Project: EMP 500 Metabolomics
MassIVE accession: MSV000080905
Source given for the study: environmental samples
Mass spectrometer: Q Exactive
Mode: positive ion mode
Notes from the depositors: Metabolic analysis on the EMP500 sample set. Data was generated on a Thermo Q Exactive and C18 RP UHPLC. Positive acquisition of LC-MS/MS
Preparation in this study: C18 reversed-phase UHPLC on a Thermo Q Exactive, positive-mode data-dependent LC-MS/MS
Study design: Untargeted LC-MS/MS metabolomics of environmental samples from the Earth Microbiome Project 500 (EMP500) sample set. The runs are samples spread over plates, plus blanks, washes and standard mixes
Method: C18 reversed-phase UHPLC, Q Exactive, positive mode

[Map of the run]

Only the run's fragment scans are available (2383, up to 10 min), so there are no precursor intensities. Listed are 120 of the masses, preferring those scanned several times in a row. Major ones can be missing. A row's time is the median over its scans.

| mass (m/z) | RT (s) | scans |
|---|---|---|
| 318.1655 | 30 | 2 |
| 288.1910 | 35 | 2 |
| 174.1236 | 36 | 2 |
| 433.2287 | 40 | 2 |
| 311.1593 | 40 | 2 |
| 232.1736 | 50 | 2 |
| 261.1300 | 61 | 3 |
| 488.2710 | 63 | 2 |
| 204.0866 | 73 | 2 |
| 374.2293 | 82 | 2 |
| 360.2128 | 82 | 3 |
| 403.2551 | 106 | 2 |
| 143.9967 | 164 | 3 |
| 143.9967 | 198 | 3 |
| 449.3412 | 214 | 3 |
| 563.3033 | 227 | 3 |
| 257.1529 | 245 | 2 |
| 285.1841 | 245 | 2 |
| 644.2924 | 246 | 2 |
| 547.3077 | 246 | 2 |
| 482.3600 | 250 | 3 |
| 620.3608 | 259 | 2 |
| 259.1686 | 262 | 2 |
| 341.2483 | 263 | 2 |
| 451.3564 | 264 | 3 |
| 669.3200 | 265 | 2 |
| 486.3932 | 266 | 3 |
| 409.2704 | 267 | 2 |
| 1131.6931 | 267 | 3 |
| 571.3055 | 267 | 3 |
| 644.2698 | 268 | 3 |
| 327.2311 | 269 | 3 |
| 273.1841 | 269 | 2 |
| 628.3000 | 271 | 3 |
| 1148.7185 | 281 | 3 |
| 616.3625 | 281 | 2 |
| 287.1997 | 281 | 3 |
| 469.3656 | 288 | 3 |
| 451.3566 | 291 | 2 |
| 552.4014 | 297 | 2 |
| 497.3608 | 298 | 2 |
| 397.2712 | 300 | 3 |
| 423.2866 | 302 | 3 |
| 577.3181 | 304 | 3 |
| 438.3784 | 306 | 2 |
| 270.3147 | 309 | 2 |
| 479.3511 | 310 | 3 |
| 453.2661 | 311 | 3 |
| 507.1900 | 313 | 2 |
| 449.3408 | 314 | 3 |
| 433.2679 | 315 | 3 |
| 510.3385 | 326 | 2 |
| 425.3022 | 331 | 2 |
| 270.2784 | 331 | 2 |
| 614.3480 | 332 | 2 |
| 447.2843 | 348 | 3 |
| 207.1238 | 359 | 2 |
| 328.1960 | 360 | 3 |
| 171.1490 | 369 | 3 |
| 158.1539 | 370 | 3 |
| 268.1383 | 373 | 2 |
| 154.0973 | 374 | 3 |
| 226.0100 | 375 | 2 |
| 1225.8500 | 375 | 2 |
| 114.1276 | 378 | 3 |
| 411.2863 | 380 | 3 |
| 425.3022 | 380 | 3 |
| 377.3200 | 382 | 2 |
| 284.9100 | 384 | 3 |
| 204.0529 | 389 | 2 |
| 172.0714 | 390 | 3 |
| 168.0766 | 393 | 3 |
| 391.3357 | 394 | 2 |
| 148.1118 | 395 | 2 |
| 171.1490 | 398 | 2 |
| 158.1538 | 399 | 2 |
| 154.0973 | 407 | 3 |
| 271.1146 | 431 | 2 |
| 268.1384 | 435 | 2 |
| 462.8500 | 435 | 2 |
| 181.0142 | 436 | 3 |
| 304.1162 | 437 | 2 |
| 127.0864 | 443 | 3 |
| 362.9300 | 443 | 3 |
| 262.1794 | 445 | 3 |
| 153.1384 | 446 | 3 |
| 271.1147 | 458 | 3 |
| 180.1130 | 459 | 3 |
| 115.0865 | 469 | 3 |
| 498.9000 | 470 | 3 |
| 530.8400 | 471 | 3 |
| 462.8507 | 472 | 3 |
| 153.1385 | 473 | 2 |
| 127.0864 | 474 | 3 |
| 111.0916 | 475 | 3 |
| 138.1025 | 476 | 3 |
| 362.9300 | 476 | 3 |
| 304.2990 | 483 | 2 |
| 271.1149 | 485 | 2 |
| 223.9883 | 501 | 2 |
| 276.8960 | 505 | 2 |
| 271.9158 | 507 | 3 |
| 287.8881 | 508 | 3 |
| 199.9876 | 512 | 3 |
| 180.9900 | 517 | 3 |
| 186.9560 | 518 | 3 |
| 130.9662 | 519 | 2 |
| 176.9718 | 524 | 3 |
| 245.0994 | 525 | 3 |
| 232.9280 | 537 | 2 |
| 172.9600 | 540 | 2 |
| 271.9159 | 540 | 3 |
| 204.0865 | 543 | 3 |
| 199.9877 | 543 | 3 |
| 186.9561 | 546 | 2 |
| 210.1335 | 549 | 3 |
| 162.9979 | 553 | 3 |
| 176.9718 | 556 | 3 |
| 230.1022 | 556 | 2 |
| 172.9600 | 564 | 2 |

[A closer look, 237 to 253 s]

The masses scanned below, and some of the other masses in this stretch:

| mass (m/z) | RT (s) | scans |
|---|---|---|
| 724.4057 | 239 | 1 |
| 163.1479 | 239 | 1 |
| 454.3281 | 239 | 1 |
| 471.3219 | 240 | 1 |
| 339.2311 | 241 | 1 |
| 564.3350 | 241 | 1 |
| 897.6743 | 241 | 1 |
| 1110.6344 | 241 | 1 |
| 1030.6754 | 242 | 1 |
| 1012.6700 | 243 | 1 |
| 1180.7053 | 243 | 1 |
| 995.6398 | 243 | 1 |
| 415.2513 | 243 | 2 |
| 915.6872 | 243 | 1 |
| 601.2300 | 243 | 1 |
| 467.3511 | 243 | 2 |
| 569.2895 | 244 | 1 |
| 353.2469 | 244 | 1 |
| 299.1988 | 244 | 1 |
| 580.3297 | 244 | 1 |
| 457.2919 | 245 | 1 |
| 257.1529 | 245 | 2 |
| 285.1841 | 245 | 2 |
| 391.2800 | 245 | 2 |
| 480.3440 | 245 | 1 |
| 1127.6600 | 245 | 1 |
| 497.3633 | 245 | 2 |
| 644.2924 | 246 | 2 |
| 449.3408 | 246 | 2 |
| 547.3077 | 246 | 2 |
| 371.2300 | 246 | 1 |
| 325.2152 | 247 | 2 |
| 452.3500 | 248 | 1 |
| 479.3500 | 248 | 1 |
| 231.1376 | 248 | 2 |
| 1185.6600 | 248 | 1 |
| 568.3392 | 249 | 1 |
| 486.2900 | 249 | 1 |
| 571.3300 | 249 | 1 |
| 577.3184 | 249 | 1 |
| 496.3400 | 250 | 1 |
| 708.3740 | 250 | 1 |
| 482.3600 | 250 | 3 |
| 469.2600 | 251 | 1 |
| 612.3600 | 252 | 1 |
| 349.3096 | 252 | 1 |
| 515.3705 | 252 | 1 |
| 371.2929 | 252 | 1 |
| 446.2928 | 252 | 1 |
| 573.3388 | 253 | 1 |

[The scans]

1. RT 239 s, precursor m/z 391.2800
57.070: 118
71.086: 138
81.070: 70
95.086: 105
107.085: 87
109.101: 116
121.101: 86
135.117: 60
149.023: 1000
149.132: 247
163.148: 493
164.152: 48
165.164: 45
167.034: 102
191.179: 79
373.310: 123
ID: By mass alone: 163.148 C12H19+, 149.132 C11H17+, 135.117 C10H15+, 121.101 C9H13+, 109.101 C8H13+, 107.085 C8H11+, 95.086 C7H11+, 81.070 C6H9+, 71.086 C5H11+, 57.070 C4H9+.

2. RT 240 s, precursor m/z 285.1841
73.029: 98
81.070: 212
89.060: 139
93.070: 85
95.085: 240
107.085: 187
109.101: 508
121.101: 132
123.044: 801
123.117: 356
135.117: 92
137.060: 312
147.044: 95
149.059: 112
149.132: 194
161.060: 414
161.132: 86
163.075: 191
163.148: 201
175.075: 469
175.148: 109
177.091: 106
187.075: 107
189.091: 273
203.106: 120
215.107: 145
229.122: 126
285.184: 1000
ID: The ion is C19H25O2+. (p = 0.99).
Annotated peaks:
73.029 C3H5O2+
81.070 C6H9+
93.070 C7H9+
95.085 C7H11+
107.085 C8H11+
109.101 C8H13+
121.101 C9H13+
123.044 C7H7O2+
123.117 C9H15+
135.117 C10H15+
137.060 C8H9O2+
147.044 C9H7O2+
149.059 C9H9O2+
149.132 C11H17+
161.060 C10H9O2+
161.132 C12H17+
163.075 C10H11O2+
163.148 C12H19+
175.075 C11H11O2+
175.148 C13H19+
177.091 C11H13O2+
187.075 C12H11O2+ loss of C7H14
189.091 C12H13O2+ loss of C7H12
203.106 C13H15O2+ loss of C6H10
215.107 C14H15O2+ loss of C5H10
229.122 C15H17O2+ loss of C4H8
285.184 C19H25O2+ precursor

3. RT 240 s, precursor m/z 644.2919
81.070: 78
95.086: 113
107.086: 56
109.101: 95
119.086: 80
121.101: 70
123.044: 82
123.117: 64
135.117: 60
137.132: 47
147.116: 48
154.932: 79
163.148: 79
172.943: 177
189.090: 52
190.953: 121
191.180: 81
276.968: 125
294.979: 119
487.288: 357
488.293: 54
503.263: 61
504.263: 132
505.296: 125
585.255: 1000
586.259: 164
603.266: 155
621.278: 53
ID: By mass alone: 163.148 C12H19+, 135.117 C10H15+, 123.117 C9H15+, 121.101 C9H13+, 119.086 C9H11+, 109.101 C8H13+, 107.086 C8H11+, 95.086 C7H11+, 81.070 C6H9+.

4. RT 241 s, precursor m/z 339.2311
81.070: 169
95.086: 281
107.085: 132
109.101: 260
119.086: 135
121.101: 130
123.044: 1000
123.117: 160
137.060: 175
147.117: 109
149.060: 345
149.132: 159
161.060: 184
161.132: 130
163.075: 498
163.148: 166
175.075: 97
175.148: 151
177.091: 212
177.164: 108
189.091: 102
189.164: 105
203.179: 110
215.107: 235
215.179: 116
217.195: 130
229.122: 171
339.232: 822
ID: Ion formula probably C23H31O2+. (p = 0.78).
Annotated peaks:
81.070 C6H9+
95.086 C7H11+
107.085 C8H11+
109.101 C8H13+
119.086 C9H11+
121.101 C9H13+
123.044 C7H7O2+
123.117 C9H15+
137.060 C8H9O2+
147.117 C11H15+
149.060 C9H9O2+
149.132 C11H17+
161.060 C10H9O2+
161.132 C12H17+
163.075 C10H11O2+
163.148 C12H19+
175.075 C11H11O2+
175.148 C13H19+
177.091 C11H13O2+
177.164 C13H21+
189.091 C12H13O2+
189.164 C14H21+
203.179 C15H23+
215.107 C14H15O2+
215.179 C16H23+
217.195 C16H25+
229.122 C15H17O2+
339.232 C23H31O2+ precursor

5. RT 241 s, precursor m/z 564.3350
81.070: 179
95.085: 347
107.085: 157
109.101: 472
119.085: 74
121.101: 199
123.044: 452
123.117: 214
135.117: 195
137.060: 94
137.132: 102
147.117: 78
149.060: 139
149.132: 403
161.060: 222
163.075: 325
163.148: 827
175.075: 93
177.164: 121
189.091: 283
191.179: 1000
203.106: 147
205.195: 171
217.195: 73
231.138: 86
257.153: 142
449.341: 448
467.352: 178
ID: Ion formula probably C27H50NO11+. This scan alone may not settle the call. (p = 0.73).
Annotated peaks:
81.070 C6H9+
95.085 C7H11+
107.085 C8H11+
109.101 C8H13+
119.085 C9H11+
121.101 C9H13+
123.044 C7H7O2+
123.117 C9H15+
135.117 C10H15+
137.060 C8H9O2+
137.132 C10H17+
147.117 C11H15+
149.060 C9H9O2+
149.132 C11H17+
161.060 C10H9O2+
163.075 C10H11O2+
163.148 C12H19+
175.075 C11H11O2+
177.164 C13H21+
189.091 C12H13O2+
191.179 C14H23+
203.106 C13H15O2+
205.195 C15H25+
217.195 C16H25+
231.138 C15H19O2+
257.153 C17H21O2+

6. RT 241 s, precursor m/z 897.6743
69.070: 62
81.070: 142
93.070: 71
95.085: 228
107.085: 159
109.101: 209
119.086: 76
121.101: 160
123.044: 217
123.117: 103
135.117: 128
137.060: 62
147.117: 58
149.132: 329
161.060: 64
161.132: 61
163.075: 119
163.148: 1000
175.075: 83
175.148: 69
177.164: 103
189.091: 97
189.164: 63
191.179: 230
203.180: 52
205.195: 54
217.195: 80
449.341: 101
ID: By mass alone: 163.148 C12H19+, 161.132 C12H17+, 149.132 C11H17+, 147.117 C11H15+, 135.117 C10H15+, 123.117 C9H15+, 121.101 C9H13+, 119.086 C9H11+, 109.101 C8H13+, 107.085 C8H11+, 95.085 C7H11+, 93.070 C7H9+, 81.070 C6H9+, 69.070 C5H9+.

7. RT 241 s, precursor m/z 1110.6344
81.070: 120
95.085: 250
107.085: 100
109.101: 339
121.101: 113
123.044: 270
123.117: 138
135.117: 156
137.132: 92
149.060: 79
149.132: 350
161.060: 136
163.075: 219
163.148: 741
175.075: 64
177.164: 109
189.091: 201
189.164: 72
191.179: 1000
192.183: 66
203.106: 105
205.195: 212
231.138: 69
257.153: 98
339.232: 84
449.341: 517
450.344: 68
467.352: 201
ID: Likely formula C31H46O6S ([2M+NH4]+, ion C62H96NO12S2+). Another ion of the same compound would help confirm this. (p = 0.80).
Annotated peaks:
81.070 C6H9+
95.085 C7H11+
107.085 C8H11+
109.101 C8H13+
121.101 C9H13+
123.044 C7H7O2+
123.117 C9H15+
135.117 C10H15+
137.132 C10H17+
149.060 C9H9O2+
149.132 C11H17+
161.060 C10H9O2+
163.075 C10H11O2+
163.148 C12H19+
175.075 C11H11O2+
177.164 C13H21+
189.091 C12H13O2+
189.164 C14H21+
191.179 C14H23+
203.106 C13H15O2+
205.195 C15H25+
231.138 C15H19O2+
257.153 C17H21O2+
339.232 C23H31O2+
449.341 C31H45O2+
467.352 C31H47O3+

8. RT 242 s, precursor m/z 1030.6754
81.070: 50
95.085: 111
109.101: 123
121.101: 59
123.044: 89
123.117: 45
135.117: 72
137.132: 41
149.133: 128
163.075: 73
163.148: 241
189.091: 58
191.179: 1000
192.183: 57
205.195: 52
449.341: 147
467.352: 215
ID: By mass alone: 163.148 C12H19+, 149.133 C11H17+, 135.117 C10H15+, 121.101 C9H13+, 109.101 C8H13+, 95.085 C7H11+, 81.070 C6H9+.

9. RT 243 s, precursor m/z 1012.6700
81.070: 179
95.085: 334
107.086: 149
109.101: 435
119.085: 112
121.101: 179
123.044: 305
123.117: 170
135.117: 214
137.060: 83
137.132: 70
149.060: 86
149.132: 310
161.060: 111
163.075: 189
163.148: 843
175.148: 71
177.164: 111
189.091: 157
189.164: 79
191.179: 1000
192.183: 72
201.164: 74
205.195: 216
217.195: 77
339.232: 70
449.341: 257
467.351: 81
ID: By mass alone: 163.148 C12H19+, 149.132 C11H17+, 137.132 C10H17+, 135.117 C10H15+, 123.117 C9H15+, 121.101 C9H13+, 119.085 C9H11+, 109.101 C8H13+, 107.086 C8H11+, 95.085 C7H11+, 81.070 C6H9+.

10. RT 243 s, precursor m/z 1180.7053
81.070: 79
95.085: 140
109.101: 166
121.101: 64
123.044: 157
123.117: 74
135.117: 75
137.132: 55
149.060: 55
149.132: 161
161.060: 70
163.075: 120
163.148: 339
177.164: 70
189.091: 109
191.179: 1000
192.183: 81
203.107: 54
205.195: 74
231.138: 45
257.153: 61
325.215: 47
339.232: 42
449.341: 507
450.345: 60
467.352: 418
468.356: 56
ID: Likely formula C34H47NO7 ([2M+NH4]+, ion C68H98N3O14+). Another ion of the same compound would help confirm this. (p = 0.76).
Annotated peaks:
81.070 C6H9+
95.085 C7H11+
109.101 C8H13+
121.101 C9H13+
123.044 C7H7O2+
123.117 C9H15+
135.117 C10H15+
137.132 C10H17+
149.060 C9H9O2+
149.132 C11H17+
161.060 C10H9O2+
163.075 C10H11O2+
163.148 C12H19+
177.164 C13H21+
189.091 C12H13O2+
191.179 C14H23+
203.107 C13H15O2+
205.195 C15H25+
231.138 C15H19O2+
257.153 C17H21O2+
339.232 C23H31O2+
449.341 C31H45O2+
467.352 C31H47O3+

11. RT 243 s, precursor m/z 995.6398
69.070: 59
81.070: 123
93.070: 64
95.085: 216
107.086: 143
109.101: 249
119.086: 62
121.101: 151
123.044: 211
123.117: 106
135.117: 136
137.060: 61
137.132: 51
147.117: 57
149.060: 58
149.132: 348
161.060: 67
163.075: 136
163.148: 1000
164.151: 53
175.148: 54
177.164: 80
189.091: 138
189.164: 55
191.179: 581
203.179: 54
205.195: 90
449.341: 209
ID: By mass alone: 163.148 C12H19+, 149.132 C11H17+, 147.117 C11H15+, 137.132 C10H17+, 135.117 C10H15+, 123.117 C9H15+, 121.101 C9H13+, 119.086 C9H11+, 109.101 C8H13+, 107.086 C8H11+, 95.085 C7H11+, 93.070 C7H9+, 81.070 C6H9+, 69.070 C5H9+.

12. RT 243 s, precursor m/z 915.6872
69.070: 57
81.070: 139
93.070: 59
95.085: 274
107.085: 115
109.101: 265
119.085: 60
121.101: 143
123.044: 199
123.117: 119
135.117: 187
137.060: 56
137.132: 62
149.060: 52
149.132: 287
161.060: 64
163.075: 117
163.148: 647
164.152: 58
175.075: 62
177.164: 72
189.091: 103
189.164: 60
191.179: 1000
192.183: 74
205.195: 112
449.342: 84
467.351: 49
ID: By mass alone: 163.148 C12H19+, 149.132 C11H17+, 137.132 C10H17+, 135.117 C10H15+, 123.117 C9H15+, 121.101 C9H13+, 119.085 C9H11+, 109.101 C8H13+, 107.085 C8H11+, 95.085 C7H11+, 93.070 C7H9+, 81.070 C6H9+, 69.070 C5H9+.

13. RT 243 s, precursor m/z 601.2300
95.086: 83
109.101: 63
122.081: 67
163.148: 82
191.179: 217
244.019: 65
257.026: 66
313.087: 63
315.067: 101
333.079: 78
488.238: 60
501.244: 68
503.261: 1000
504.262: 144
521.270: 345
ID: By mass alone: 163.148 C12H19+, 122.081 C4H12NO3+, 109.101 C8H13+, 95.086 C7H11+.

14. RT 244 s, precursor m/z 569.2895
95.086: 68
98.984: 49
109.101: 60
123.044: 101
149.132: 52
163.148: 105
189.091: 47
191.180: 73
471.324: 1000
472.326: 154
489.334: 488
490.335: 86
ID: Likely formula C31H46O6S ([M+Na]+, ion C31H46NaO6S+). (p = 0.97).
Annotated peaks:
95.086 C7H11+
109.101 C8H13+
123.044 C7H7O2+
149.132 C11H17+
163.148 C12H19+
189.091 C12H13O2+
191.180 C14H23+
471.324 C31H44NaO2+ loss of H2O4S
489.334 C31H46NaO3+ loss of SO3

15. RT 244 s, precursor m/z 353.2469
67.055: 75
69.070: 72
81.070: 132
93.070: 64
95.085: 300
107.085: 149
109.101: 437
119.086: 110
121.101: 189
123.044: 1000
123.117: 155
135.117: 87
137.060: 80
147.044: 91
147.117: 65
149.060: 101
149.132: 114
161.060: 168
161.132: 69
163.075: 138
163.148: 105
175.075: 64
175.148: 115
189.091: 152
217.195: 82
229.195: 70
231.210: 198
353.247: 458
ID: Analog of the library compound (CC(C)=CCCC(C)=CCCC(C)=CCC=C(C)CCc1cc(O)ccc1O); mass difference -30.0470, -C2H6. 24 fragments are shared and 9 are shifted. Ion C24H33O2+, neutral C24H32O2. Treat the relationship as a lead only.
Annotated peaks:
67.055 C5H7+
81.070 C6H9+
93.070 C7H9+
95.085 C7H11+
107.085 C8H11+
109.101 C8H13+
119.086 C9H11+
121.101 C9H13+
123.044 C7H7O2+
123.117 C9H15+
135.117 C10H15+
137.060 C8H9O2+
147.044 C9H7O2+
147.117 C11H15+
149.060 C9H9O2+
149.132 C11H17+
161.060 C10H9O2+
161.132 C12H17+
163.075 C10H11O2+
163.148 C12H19+
175.075 C11H11O2+
175.148 C13H19+
189.091 C12H13O2+
229.195 C17H25+
353.247 C24H33O2+ precursor

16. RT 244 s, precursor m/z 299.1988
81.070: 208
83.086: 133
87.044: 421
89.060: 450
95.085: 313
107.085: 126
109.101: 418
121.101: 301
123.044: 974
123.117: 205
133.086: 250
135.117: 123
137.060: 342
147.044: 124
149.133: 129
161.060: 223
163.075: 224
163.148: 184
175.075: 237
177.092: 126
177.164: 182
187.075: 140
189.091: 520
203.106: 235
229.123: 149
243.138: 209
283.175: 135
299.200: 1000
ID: The ion is C20H27O2+. (p = 1.00).
Annotated peaks:
81.070 C6H9+
83.086 C6H11+
87.044 C4H7O2+
95.085 C7H11+
107.085 C8H11+
109.101 C8H13+
121.101 C9H13+
123.044 C7H7O2+
123.117 C9H15+
135.117 C10H15+
137.060 C8H9O2+
147.044 C9H7O2+
149.133 C11H17+
161.060 C10H9O2+
163.075 C10H11O2+
163.148 C12H19+
175.075 C11H11O2+
177.092 C11H13O2+
177.164 C13H21+
187.075 C12H11O2+
189.091 C12H13O2+
203.106 C13H15O2+ loss of C7H12
229.123 C15H17O2+ loss of C5H10
243.138 C16H19O2+ loss of C4H8
299.200 C20H27O2+ precursor

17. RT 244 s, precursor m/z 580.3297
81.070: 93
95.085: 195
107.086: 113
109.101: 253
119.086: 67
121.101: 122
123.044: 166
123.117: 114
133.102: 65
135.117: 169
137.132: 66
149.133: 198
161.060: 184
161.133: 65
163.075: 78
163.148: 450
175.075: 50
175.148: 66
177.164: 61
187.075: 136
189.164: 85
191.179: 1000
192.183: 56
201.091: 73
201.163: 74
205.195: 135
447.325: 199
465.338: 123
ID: Formula candidates: C31H50NO7S+ 0.26. By mass alone: 163.148 C12H19+, 161.133 C12H17+, 149.133 C11H17+, 137.132 C10H17+, 135.117 C10H15+, 133.102 C10H13+, 123.117 C9H15+, 121.101 C9H13+, 119.086 C9H11+, 109.101 C8H13+, 107.086 C8H11+, 95.085 C7H11+, 81.070 C6H9+.

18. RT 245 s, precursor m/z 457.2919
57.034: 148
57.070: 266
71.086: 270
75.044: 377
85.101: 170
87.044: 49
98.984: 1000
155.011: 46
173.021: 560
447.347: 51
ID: Likely the lipid LPG O-15:0 (C21H45O8P, [M+H]+). (p = 0.76).
Annotated peaks:
57.034 C3H5O+
57.070 C4H9+
71.086 C5H11+
75.044 C3H7O2+
85.101 C6H13+
87.044 C4H7O2+
98.984 H4O4P+
155.011 C3H8O5P+
173.021 C3H10O6P+

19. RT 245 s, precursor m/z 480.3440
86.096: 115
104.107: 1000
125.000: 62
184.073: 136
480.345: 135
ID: The ion is C24H51NO6P+. (p = 1.00). Likely class: Glycerophospholipids.
Annotated peaks:
86.096 C5H12N+
104.107 C5H14NO+
125.000 C2H6O4P+
184.073 C5H15NO4P+
480.345 C24H51NO6P+ precursor

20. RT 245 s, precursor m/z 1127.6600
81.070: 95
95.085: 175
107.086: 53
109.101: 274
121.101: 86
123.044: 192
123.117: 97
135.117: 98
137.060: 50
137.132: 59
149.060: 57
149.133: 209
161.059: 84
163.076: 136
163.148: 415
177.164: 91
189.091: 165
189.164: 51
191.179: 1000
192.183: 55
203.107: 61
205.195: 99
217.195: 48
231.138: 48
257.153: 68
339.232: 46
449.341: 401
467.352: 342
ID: By mass alone: 163.148 C12H19+, 149.133 C11H17+, 137.132 C10H17+, 135.117 C10H15+, 123.117 C9H15+, 121.101 C9H13+, 109.101 C8H13+, 107.086 C8H11+, 95.085 C7H11+, 81.070 C6H9+.

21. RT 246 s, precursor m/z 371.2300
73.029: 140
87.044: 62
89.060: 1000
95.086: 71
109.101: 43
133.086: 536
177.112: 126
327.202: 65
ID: [M+H]+ of C16H34O9; probably Octaethylene glycol, OCCOCCOCCOCCOCCOCCOCCOCCO or a near isomer. (p = 0.76).
Annotated peaks:
73.029 C3H5O2+
87.044 C4H7O2+
89.060 C4H9O2+
95.086 C7H11+
109.101 C8H13+
133.086 C6H13O3+
177.112 C8H17O4+
327.202 C14H31O8+ loss of C2H4O
Candidates for C16H34O9 [M+H]+, with the chance of each:
0.45 Octaethylene glycol, OCCOCCOCCOCCOCCOCCOCCOCCO
0.55 other

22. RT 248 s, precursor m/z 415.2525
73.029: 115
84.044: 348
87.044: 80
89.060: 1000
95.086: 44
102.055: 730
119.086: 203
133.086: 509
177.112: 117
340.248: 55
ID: [M+H]+ of C18H38O10, probably Nonaethylene glycol, OCCOCCOCCOCCOCCOCCOCCOCCOCCO. (p = 0.79).
Annotated peaks:
73.029 C3H5O2+
87.044 C4H7O2+
89.060 C4H9O2+ from *CCOCCO
95.086 C7H11+
119.086 C9H11+
133.086 C6H13O3+ from *CCOCCOCCO
177.112 C8H17O4+ from *CCOCCOCCOCCO
Candidates for C18H38O10 [M+H]+, with the chance of each:
0.79 Nonaethylene glycol, OCCOCCOCCOCCOCCOCCOCCOCCOCCO
0.06 OCCOCCOCCOCCOCCOCC(O)CCC(CO)(CO)CO
0.04 OCCOCCOCCOCC(COCCO)COCCOCCOCCO
0.11 other

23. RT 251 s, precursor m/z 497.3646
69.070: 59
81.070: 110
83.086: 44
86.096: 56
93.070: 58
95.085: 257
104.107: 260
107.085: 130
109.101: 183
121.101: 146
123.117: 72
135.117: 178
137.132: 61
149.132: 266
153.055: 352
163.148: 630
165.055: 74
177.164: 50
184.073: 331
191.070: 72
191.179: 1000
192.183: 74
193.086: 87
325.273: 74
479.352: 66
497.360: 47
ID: By mass alone: 163.148 C12H19+, 153.055 C8H9O3+, 149.132 C11H17+, 137.132 C10H17+, 135.117 C10H15+, 123.117 C9H15+, 121.101 C9H13+, 109.101 C8H13+, 107.085 C8H11+, 104.107 C5H14NO+, 95.085 C7H11+, 93.070 C7H9+, 86.096 C5H12N+, 81.070 C6H9+, 69.070 C5H9+.

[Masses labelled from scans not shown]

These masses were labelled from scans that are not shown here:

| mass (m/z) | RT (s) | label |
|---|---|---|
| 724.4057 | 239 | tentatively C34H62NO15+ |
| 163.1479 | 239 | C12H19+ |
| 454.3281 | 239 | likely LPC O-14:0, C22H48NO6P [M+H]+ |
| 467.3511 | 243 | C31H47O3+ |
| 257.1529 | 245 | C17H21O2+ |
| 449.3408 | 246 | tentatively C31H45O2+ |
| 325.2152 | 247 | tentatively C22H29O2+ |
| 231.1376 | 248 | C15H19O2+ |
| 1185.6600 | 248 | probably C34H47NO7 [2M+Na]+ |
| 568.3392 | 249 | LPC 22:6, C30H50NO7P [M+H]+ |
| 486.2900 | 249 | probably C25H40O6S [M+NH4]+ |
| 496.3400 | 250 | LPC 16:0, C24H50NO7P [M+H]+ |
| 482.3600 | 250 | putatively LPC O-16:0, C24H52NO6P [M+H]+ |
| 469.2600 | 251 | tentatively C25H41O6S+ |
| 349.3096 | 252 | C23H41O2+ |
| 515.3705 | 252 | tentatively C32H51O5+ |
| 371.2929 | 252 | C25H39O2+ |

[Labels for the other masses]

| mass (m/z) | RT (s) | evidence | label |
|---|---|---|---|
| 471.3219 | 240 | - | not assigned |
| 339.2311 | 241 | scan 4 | tentatively C23H31O2+ |
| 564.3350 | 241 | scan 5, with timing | tentatively C27H50NO11+, though it may just be [M+NH4]+ of the molecule that gives 569.2895 (C31H46O6S) |
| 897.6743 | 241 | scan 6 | not assigned |
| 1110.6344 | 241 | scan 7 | probably C31H46O6S [2M+NH4]+ |
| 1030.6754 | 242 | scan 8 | not assigned |
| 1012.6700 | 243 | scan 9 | not assigned |
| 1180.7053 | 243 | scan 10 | probably C34H47NO7 [2M+NH4]+ |
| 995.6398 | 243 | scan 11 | not assigned |
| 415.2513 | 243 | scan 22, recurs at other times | likely Nonaethylene glycol, C18H38O10 [M+H]+, usually a lab contaminant (perhaps background, or a peak's tail) |
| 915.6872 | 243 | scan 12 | not assigned |
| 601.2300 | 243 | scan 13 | not assigned |
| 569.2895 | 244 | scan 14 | probably C31H46O6S [M+Na]+ |
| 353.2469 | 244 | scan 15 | C24H33O2+ |
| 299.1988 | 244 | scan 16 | C20H27O2+ |
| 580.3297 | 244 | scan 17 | not assigned |
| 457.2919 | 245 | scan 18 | likely LPG O-15:0, C21H45O8P [M+H]+ |
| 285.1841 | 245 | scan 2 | C19H25O2+ |
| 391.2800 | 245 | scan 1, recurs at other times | not assigned (perhaps background, or a peak's tail) |
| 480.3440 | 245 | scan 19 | C24H51NO6P+ |
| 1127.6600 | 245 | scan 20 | not assigned |
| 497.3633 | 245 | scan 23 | not assigned |
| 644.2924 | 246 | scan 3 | not assigned |
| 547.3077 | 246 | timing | probably [M+H]+ of the molecule that gives 569.2895 (C31H46O6S) |
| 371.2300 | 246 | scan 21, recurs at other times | likely Octaethylene glycol or an isomer, C16H34O9 [M+H]+, usually a lab contaminant (perhaps background, or a peak's tail) |
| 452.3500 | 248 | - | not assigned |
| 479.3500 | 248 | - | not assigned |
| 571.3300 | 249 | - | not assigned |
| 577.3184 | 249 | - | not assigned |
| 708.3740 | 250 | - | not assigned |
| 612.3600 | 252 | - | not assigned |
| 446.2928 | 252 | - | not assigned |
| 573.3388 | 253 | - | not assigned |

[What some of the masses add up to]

- At 244 s, 2 masses probably come from one molecule, C31H46O6S: 569.2895 [M+Na]+ and 547.3077 [M+H]+.